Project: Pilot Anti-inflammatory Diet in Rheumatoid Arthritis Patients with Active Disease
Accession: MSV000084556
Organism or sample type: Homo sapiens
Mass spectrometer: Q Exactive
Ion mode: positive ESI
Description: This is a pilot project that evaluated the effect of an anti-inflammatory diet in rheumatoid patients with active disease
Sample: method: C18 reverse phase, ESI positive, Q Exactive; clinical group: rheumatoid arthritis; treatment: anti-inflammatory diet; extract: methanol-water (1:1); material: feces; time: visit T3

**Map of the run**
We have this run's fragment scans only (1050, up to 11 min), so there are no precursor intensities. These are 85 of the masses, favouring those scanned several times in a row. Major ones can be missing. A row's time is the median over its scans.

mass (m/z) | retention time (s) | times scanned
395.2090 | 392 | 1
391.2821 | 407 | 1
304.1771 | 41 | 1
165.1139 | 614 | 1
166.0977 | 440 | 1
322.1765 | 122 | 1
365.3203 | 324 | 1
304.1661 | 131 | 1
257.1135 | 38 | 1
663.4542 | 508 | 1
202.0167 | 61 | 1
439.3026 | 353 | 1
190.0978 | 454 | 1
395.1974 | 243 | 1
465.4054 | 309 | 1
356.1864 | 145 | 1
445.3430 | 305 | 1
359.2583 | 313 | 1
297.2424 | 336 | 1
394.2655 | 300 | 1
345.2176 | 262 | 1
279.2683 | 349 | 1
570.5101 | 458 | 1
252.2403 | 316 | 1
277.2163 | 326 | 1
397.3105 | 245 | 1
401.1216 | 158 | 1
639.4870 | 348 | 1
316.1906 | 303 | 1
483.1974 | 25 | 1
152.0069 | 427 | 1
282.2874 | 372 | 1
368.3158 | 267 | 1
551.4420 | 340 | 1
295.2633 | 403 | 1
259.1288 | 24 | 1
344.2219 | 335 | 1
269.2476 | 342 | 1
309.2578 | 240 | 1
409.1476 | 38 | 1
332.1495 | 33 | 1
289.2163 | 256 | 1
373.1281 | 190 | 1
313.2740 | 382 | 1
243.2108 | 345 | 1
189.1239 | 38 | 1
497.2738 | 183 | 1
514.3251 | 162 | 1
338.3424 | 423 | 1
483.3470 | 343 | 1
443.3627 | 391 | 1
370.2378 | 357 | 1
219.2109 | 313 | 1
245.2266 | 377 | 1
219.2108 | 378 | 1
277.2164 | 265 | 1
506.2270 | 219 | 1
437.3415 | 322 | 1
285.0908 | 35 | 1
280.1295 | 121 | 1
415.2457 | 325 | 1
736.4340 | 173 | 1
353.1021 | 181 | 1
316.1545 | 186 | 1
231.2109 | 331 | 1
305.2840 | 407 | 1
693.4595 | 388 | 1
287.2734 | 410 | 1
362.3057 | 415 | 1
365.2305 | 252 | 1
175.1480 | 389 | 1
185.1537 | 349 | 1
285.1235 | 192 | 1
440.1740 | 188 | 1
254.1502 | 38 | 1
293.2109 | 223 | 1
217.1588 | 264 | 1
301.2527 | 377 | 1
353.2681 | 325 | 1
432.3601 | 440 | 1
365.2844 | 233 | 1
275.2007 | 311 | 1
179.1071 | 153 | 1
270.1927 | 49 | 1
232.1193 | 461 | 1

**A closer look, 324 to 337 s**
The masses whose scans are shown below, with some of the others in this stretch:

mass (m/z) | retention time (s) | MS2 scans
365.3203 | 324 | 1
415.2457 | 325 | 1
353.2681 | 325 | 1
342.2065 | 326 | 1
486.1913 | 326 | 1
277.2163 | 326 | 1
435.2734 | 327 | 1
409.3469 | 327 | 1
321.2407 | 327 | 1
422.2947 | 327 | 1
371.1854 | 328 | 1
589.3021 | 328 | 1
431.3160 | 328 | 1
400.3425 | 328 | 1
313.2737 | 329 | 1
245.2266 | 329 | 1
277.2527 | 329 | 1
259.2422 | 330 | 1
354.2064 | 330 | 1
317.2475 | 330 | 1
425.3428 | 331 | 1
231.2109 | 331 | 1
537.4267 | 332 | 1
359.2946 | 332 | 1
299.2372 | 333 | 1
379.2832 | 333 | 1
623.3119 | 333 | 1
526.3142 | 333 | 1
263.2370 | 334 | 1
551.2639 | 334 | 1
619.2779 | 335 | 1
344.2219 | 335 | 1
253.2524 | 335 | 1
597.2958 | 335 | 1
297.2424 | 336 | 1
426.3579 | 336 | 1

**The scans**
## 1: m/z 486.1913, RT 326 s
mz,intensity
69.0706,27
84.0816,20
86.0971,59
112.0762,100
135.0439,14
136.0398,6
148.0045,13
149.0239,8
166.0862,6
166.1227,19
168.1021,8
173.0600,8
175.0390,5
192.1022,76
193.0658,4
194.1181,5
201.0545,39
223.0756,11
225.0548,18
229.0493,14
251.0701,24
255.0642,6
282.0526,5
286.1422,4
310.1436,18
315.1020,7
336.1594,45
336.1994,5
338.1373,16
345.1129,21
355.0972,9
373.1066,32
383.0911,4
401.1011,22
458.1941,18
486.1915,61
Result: Tentative composition C29H28NO6+.
Annotated peaks: 69.0706 C5H9+; 84.0816 C5H10N+; 86.0971 C5H12N+; 112.0762 C6H10NO+; 135.0439 C8H7O2+; 136.0398 C7H6NO2+; 149.0239 C8H5O3+; 166.0862 C9H12NO2+; 166.1227 C10H16NO+; 168.1021 C9H14NO2+; 173.0600 C11H9O2+; 175.0390 C10H7O3+; 192.1022 C11H14NO2+; 193.0658 C14H9O+; 194.1181 C11H16NO2+; 201.0545 C12H9O3+; 223.0756 C15H11O2+; 225.0548 C14H9O3+; 251.0701 C16H11O3+; 310.1436 C19H20NO3+; 315.1020 C21H15O3+; 336.1594 C21H22NO3+; 345.1129 C22H17O4+; 355.0972 C23H15O4+; 383.0911 C24H15O5+; 486.1915 C29H28NO6+ precursor

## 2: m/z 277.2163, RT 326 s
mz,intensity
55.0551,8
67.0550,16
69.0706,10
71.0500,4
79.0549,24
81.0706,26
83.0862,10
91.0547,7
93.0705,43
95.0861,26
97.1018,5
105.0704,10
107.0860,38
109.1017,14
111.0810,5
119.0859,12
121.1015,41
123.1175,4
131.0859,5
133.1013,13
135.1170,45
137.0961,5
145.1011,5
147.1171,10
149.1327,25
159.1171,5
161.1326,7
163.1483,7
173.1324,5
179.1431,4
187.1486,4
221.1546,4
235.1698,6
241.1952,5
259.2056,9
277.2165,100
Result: Ion formula C18H29O2+; adduct and structure open.
Annotated peaks: 55.0551 C4H7+; 67.0550 C5H7+; 69.0706 C5H9+; 71.0500 C4H7O+; 79.0549 C6H7+; 81.0706 C6H9+; 83.0862 C6H11+; 91.0547 C7H7+; 93.0705 C7H9+; 95.0861 C7H11+; 97.1018 C7H13+; 105.0704 C8H9+; 107.0860 C8H11+; 109.1017 C8H13+; 111.0810 C7H11O+; 119.0859 C9H11+; 121.1015 C9H13+; 123.1175 C9H15+; 131.0859 C10H11+; 133.1013 C10H13+; 135.1170 C10H15+; 137.0961 C9H13O+; 145.1011 C11H13+; 147.1171 C11H15+; 149.1327 C11H17+; 159.1171 C12H15+; 161.1326 C12H17+; 163.1483 C12H19+; 173.1324 C13H17+; 179.1431 C12H19O+ loss of C6H10O; 187.1486 C14H19+ loss of C4H10O2; 221.1546 C14H21O2+ loss of C4H8; 235.1698 C15H23O2+ loss of C3H6; 241.1952 C18H25+ loss of 2 H2O; 259.2056 C18H27O+ loss of H2O; 277.2165 C18H29O2+ precursor

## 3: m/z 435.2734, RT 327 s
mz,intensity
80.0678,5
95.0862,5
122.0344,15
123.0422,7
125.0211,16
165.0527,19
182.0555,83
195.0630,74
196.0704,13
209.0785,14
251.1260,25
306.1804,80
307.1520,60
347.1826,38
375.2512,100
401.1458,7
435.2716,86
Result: Tentative composition C23H40NaO6+. A better scan would help confirm this.
Annotated peaks: 95.0862 C7H11+; 123.0422 C5H8NaO2+; 125.0211 C4H6NaO3+; 165.0527 C7H10NaO3+; 195.0630 C8H12NaO4+; 209.0785 C9H14NaO4+; 251.1260 C12H20NaO4+; 307.1520 C15H24NaO5+; 347.1826 C18H28NaO5+ loss of C5H12O; 375.2512 C21H36NaO4+ loss of C2H4O2; 435.2716 C23H40NaO6+ precursor

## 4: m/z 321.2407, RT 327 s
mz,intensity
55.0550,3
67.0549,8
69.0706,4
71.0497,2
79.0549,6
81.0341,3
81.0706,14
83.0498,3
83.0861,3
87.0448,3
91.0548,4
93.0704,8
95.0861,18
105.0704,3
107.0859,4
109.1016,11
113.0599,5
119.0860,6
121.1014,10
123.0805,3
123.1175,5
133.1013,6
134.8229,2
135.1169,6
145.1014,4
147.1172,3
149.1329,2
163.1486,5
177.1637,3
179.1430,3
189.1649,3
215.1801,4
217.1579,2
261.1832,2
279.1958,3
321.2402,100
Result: Tentative composition C18H34NaO3+.
Annotated peaks: 55.0550 C4H7+; 67.0549 C5H7+; 69.0706 C5H9+; 71.0497 C4H7O+; 79.0549 C6H7+; 81.0341 C5H5O+; 81.0706 C6H9+; 83.0498 C5H7O+; 83.0861 C6H11+; 87.0448 C4H7O2+; 91.0548 C7H7+; 93.0704 C7H9+; 95.0861 C7H11+; 105.0704 C8H9+; 107.0859 C8H11+; 109.1016 C8H13+; 113.0599 C6H9O2+; 119.0860 C9H11+; 121.1014 C9H13+; 123.0805 C8H11O+; 123.1175 C9H15+; 133.1013 C10H13+; 135.1169 C10H15+; 145.1014 C11H13+; 147.1172 C11H15+; 149.1329 C11H17+; 163.1486 C12H19+; 177.1637 C13H21+; 179.1430 C12H19O+; 215.1801 C16H23+; 217.1579 C13H22NaO+; 261.1832 C15H26NaO2+ loss of C3H8O; 321.2402 C18H34NaO3+ precursor

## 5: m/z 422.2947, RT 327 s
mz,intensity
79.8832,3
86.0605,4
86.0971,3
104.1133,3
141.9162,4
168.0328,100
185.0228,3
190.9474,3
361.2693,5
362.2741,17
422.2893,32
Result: Neutral losses: C2H4O2 to 362.2741. Tentative formulas, best first: C21H44NO5S+ 0.08. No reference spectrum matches.

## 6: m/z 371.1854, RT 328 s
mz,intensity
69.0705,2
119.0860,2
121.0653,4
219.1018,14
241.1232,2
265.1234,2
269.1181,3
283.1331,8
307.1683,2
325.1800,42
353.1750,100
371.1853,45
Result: Ion C22H27O5+, likely [M+H]+ of C22H26O5; structure open.
Annotated peaks: 121.0653 C8H9O+; 219.1018 C13H15O3+; 283.1331 C18H19O3+ loss of C4H8O2; 325.1800 C21H25O3+ loss of CH2O2; 353.1750 C22H25O4+ loss of H2O; 371.1853 C22H27O5+ precursor

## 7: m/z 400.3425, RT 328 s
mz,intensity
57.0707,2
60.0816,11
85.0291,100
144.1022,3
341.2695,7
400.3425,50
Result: Ion formula C23H46NO4+; adduct and structure open. Class: Fatty Acyls.
Annotated peaks: 60.0816 C3H10N+; 85.0291 C4H5O2+; 341.2695 C20H37O4+ loss of C3H9N; 400.3425 C23H46NO4+ precursor

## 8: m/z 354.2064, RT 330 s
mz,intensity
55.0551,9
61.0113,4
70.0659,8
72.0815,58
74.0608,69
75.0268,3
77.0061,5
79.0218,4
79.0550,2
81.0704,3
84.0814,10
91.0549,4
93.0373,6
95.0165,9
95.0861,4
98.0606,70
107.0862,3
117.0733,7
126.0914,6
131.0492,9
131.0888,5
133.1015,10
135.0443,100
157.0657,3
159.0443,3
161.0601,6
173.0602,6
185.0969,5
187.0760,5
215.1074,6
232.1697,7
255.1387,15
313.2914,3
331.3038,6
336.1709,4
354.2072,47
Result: Ion formula C22H28NO3+; adduct and structure open. Class: Benzodioxoles.
Annotated peaks: 55.0551 C4H7+; 70.0659 C4H8N+; 72.0815 C4H10N+; 74.0608 C3H8NO+; 84.0814 C5H10N+; 91.0549 C7H7+; 98.0606 C5H8NO+; 126.0914 C7H12NO+; 131.0492 C9H7O+; 133.1015 C10H13+; 135.0443 C8H7O2+; 161.0601 C10H9O2+; 173.0602 C11H9O2+; 185.0969 C13H13O+; 187.0760 C12H11O2+; 215.1074 C14H15O2+; 232.1697 C15H22NO+; 255.1387 C17H19O2+ loss of C5H9NO; 354.2072 C22H28NO3+ precursor

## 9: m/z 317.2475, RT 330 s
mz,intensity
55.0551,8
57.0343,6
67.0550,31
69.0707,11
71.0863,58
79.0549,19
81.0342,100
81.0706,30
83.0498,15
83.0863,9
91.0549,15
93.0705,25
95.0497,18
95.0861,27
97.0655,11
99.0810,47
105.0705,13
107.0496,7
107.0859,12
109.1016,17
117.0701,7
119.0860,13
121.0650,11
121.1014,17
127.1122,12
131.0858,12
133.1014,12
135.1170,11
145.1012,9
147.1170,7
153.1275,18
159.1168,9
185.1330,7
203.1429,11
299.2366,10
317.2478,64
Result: Ion formula C21H33O2+; adduct and structure open.
Annotated peaks: 55.0551 C4H7+; 57.0343 C3H5O+; 67.0550 C5H7+; 69.0707 C5H9+; 71.0863 C5H11+; 79.0549 C6H7+; 81.0342 C5H5O+; 81.0706 C6H9+; 83.0498 C5H7O+; 83.0863 C6H11+; 91.0549 C7H7+; 93.0705 C7H9+; 95.0497 C6H7O+; 95.0861 C7H11+; 97.0655 C6H9O+; 99.0810 C6H11O+; 105.0705 C8H9+; 107.0496 C7H7O+; 107.0859 C8H11+; 109.1016 C8H13+; 117.0701 C9H9+; 119.0860 C9H11+; 121.0650 C8H9O+; 121.1014 C9H13+; 127.1122 C8H15O+; 131.0858 C10H11+; 133.1014 C10H13+; 135.1170 C10H15+; 145.1012 C11H13+; 147.1170 C11H15+; 153.1275 C10H17O+; 159.1168 C12H15+; 185.1330 C14H17+; 203.1429 C14H19O+; 299.2366 C21H31O+ loss of H2O; 317.2478 C21H33O2+ precursor
Candidates for C21H32O2 [M+H]+, with the chance of each: CCCCCC(=O)C=CC=CCCCCCCCc1ccco1 (in silico), p=0.11; none of these, p=0.89

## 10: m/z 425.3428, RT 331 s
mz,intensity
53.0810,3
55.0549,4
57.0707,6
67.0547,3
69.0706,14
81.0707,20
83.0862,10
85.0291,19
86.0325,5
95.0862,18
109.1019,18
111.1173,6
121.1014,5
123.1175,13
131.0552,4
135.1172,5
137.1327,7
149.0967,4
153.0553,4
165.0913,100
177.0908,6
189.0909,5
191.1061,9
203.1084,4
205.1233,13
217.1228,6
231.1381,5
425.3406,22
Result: Tentatively alpha-Tocotrienol, CC(C)=CCCC(C)=CCCC(C)=CCCC1(C)CCc2c(C)c(O)c(C)c(C)c2O1 (C29H44O2, [M+H]+).
Annotated peaks: 57.0707 C4H9+; 69.0706 C5H9+; 81.0707 C6H9+; 83.0862 C6H11+; 85.0291 C4H5O2+; 95.0862 C7H11+; 109.1019 C8H13+; 111.1173 C8H15+; 121.1014 C9H13+; 123.1175 C9H15+; 135.1172 C10H15+; 137.1327 C10H17+; 165.0913 C10H13O2+; 177.0908 C11H13O2+; 189.0909 C12H13O2+; 205.1233 C13H17O2+; 217.1228 C14H17O2+; 231.1381 C15H19O2+; 425.3406 C29H45O2+ precursor
Candidates for C29H44O2 [M+H]+, with the chance of each: alpha-Tocotrienol, CC(C)=CCCC(C)=CCCC(C)=CCCC1(C)CCc2c(C)c(O)c(C)c(C)c2O1, p=0.65; C=CC(=C(C)CCC=C(C)CCCC(C)C)C1(C)CCc2c(C)c(O)c(C)c(C)c2O1, p=0.03; none of these, p=0.32

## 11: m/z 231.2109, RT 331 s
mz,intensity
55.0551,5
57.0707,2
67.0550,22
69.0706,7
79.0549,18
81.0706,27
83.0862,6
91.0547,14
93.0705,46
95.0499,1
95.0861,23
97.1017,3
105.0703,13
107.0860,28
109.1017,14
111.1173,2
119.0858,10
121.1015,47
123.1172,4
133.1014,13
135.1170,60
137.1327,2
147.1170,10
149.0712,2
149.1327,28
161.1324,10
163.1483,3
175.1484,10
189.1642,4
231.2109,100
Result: Ion formula C17H27+; adduct and structure open.
Annotated peaks: 55.0551 C4H7+; 67.0550 C5H7+; 69.0706 C5H9+; 79.0549 C6H7+; 81.0706 C6H9+; 83.0862 C6H11+; 91.0547 C7H7+; 93.0705 C7H9+; 95.0861 C7H11+; 97.1017 C7H13+; 105.0703 C8H9+; 107.0860 C8H11+; 109.1017 C8H13+; 119.0858 C9H11+; 121.1015 C9H13+; 123.1172 C9H15+; 133.1014 C10H13+ loss of C7H14; 135.1170 C10H15+ loss of C7H12; 147.1170 C11H15+ loss of C6H12; 149.1327 C11H17+ loss of C6H10; 161.1324 C12H17+ loss of C5H10; 163.1483 C12H19+ loss of C5H8; 175.1484 C13H19+ loss of C4H8; 189.1642 C14H21+ loss of C3H6; 231.2109 C17H27+ precursor
Candidates for C17H28O [M+H-H2O]+, with the chance of each: OC1(C2CCC3CCCCC3C2)C2CCCCC21, p=0.11; 8-(cyclohepten-1-yl)spiro[4.5]decan-8-ol, OC1(C2=CCCCCC2)CCC2(CCCC2)CC1, p=0.05; di(cycloocten-1-yl)methanol, OC(C1=CCCCCCC1)C1=CCCCCCC1, p=0.04; none of these, p=0.80

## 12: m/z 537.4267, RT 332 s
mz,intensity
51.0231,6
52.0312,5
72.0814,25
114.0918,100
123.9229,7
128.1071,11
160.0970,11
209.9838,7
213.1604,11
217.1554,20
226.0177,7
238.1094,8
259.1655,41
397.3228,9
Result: Tentative formulas, best first: C31H57N2O5+ 0.84. If C31H57N2O5+: assigned ions: 259.1655 C12H23N2O4+, 217.1554 C10H21N2O3+, 213.1604 C11H21N2O2+, 160.0970 C7H14NO3+, 128.1071 C7H14NO+, 114.0918 C6H12NO+, 72.0814 C4H10N+, 51.0231 C4H3+. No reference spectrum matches.

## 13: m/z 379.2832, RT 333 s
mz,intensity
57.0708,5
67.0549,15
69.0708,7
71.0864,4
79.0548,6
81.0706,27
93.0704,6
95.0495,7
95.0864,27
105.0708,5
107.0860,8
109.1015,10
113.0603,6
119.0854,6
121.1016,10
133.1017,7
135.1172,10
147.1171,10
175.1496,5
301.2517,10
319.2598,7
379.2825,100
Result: Fragments with one fitting formula: 147.1171 C11H15+, 135.1172 C10H15+, 133.1017 C10H13+, 121.1016 C9H13+, 119.0854 C9H11+, 113.0603 C6H9O2+, 109.1015 C8H13+, 107.0860 C8H11+, 105.0708 C8H9+, 95.0864 C7H11+, 95.0495 C6H7O+, 93.0704 C7H9+, 81.0706 C6H9+, 79.0548 C6H7+, 71.0864 C5H11+, 69.0708 C5H9+, 67.0549 C5H7+. Tentative formulas, best first: C23H39O4+ 0.33. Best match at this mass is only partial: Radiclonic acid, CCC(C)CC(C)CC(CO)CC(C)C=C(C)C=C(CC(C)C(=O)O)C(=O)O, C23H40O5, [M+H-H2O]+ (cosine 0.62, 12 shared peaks).

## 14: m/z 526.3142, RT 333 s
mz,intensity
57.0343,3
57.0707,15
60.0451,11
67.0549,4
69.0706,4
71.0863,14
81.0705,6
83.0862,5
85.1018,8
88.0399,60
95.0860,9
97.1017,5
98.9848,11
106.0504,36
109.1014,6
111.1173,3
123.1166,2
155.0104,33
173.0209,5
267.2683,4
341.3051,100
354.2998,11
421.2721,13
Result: Tentatively the lipid LPS 18:0 (C24H48NO9P, [M+H]+).
Annotated peaks: 57.0707 C4H9+; 60.0451 C2H6NO+; 71.0863 C5H11+; 81.0705 C6H9+; 83.0862 C6H11+; 85.1018 C6H13+; 88.0399 C3H6NO2+; 95.0860 C7H11+; 97.1017 C7H13+; 98.9848 H4O4P+; 106.0504 C3H8NO3+; 109.1014 C8H13+; 155.0104 C3H8O5P+; 173.0209 C3H10O6P+; 341.3051 C21H41O3+; 421.2721 C21H42O6P+

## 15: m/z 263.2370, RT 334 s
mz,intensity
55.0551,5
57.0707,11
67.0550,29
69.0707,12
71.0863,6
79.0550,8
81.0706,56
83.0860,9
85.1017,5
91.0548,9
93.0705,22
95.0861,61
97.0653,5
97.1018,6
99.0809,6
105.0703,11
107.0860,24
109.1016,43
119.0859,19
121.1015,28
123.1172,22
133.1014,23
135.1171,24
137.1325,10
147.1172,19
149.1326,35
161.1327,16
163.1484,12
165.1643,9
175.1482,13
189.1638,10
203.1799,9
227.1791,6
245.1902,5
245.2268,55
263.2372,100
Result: Ion formula C18H31O+; adduct and structure open.
Annotated peaks: 55.0551 C4H7+; 57.0707 C4H9+; 67.0550 C5H7+; 69.0707 C5H9+; 71.0863 C5H11+; 79.0550 C6H7+; 81.0706 C6H9+; 83.0860 C6H11+; 85.1017 C6H13+; 91.0548 C7H7+; 93.0705 C7H9+; 95.0861 C7H11+; 97.0653 C6H9O+; 97.1018 C7H13+; 99.0809 C6H11O+; 105.0703 C8H9+; 107.0860 C8H11+; 109.1016 C8H13+; 119.0859 C9H11+; 121.1015 C9H13+; 123.1172 C9H15+; 133.1014 C10H13+; 135.1171 C10H15+; 137.1325 C10H17+; 147.1172 C11H15+; 149.1326 C11H17+; 161.1327 C12H17+; 163.1484 C12H19+; 165.1643 C12H21+ loss of C6H10O; 175.1482 C13H19+ loss of C5H12O; 189.1638 C14H21+ loss of C4H10O; 203.1799 C15H23+ loss of C3H8O; 245.2268 C18H29+ loss of H2O; 263.2372 C18H31O+ precursor

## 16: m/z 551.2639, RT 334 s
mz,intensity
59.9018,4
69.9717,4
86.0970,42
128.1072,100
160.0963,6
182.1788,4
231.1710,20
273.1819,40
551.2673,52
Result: Fragments with one fitting formula: 128.1072 C7H14NO+, 86.0970 C5H12N+. Commonly read as 86.0970 (leucine or isoleucine immonium), though other structures fit. Formula: undetermined. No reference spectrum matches.

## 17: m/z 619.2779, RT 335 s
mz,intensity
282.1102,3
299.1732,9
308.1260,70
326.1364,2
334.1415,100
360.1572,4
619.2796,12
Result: Ion C36H40N2NaO6+, likely [M+Na]+ of C36H40N2O6; structure open. This ion alone may not settle the call.
Annotated peaks: 299.1732 C16H24N2NaO2+; 308.1260 C17H19NNaO3+; 334.1415 C19H21NNaO3+; 619.2796 C36H40N2NaO6+ precursor

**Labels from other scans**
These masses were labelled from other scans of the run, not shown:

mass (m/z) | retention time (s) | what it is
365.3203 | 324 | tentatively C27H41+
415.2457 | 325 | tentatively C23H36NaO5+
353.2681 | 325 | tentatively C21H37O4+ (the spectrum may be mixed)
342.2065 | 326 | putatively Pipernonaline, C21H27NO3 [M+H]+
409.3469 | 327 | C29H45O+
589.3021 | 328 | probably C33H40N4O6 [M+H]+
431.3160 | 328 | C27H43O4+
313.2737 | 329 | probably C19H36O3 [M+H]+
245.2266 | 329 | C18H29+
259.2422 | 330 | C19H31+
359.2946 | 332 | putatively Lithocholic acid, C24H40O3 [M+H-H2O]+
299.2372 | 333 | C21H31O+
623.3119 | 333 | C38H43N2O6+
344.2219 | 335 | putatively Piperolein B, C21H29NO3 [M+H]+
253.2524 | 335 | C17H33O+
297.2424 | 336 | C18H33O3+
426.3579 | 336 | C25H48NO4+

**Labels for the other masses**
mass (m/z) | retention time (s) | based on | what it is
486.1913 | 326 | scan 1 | tentatively C29H28NO6+
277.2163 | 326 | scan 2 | C18H29O2+
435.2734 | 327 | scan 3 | tentatively C23H40NaO6+
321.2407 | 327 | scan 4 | tentatively C18H34NaO3+
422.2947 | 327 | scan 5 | no label
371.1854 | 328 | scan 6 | probably C22H26O5 [M+H]+
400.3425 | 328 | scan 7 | C23H46NO4+
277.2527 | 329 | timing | probably [M+H-2H2O]+ of the molecule that gives 313.2737 (C19H36O3)
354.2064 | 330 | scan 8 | C22H28NO3+
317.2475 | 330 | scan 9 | C21H33O2+
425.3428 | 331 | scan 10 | tentatively alpha-Tocotrienol, C29H44O2 [M+H]+
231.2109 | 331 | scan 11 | C17H27+
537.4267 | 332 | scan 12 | no label
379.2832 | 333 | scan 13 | no label
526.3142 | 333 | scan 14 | tentatively LPS 18:0, C24H48NO9P [M+H]+
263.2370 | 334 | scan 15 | C18H31O+
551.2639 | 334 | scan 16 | no label
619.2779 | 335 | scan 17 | probably C36H40N2O6 [M+Na]+
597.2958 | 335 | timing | probably [M+H]+ of the molecule that gives 619.2779 (C36H40N2O6)

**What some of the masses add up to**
- At 329 s, 2 masses probably come from one molecule, C19H36O3: 313.2737 [M+H]+ and 277.2527 [M+H-2H2O]+.
- At 335 s, 2 masses probably come from one molecule, C36H40N2O6: 619.2779 [M+Na]+ and 597.2958 [M+H]+.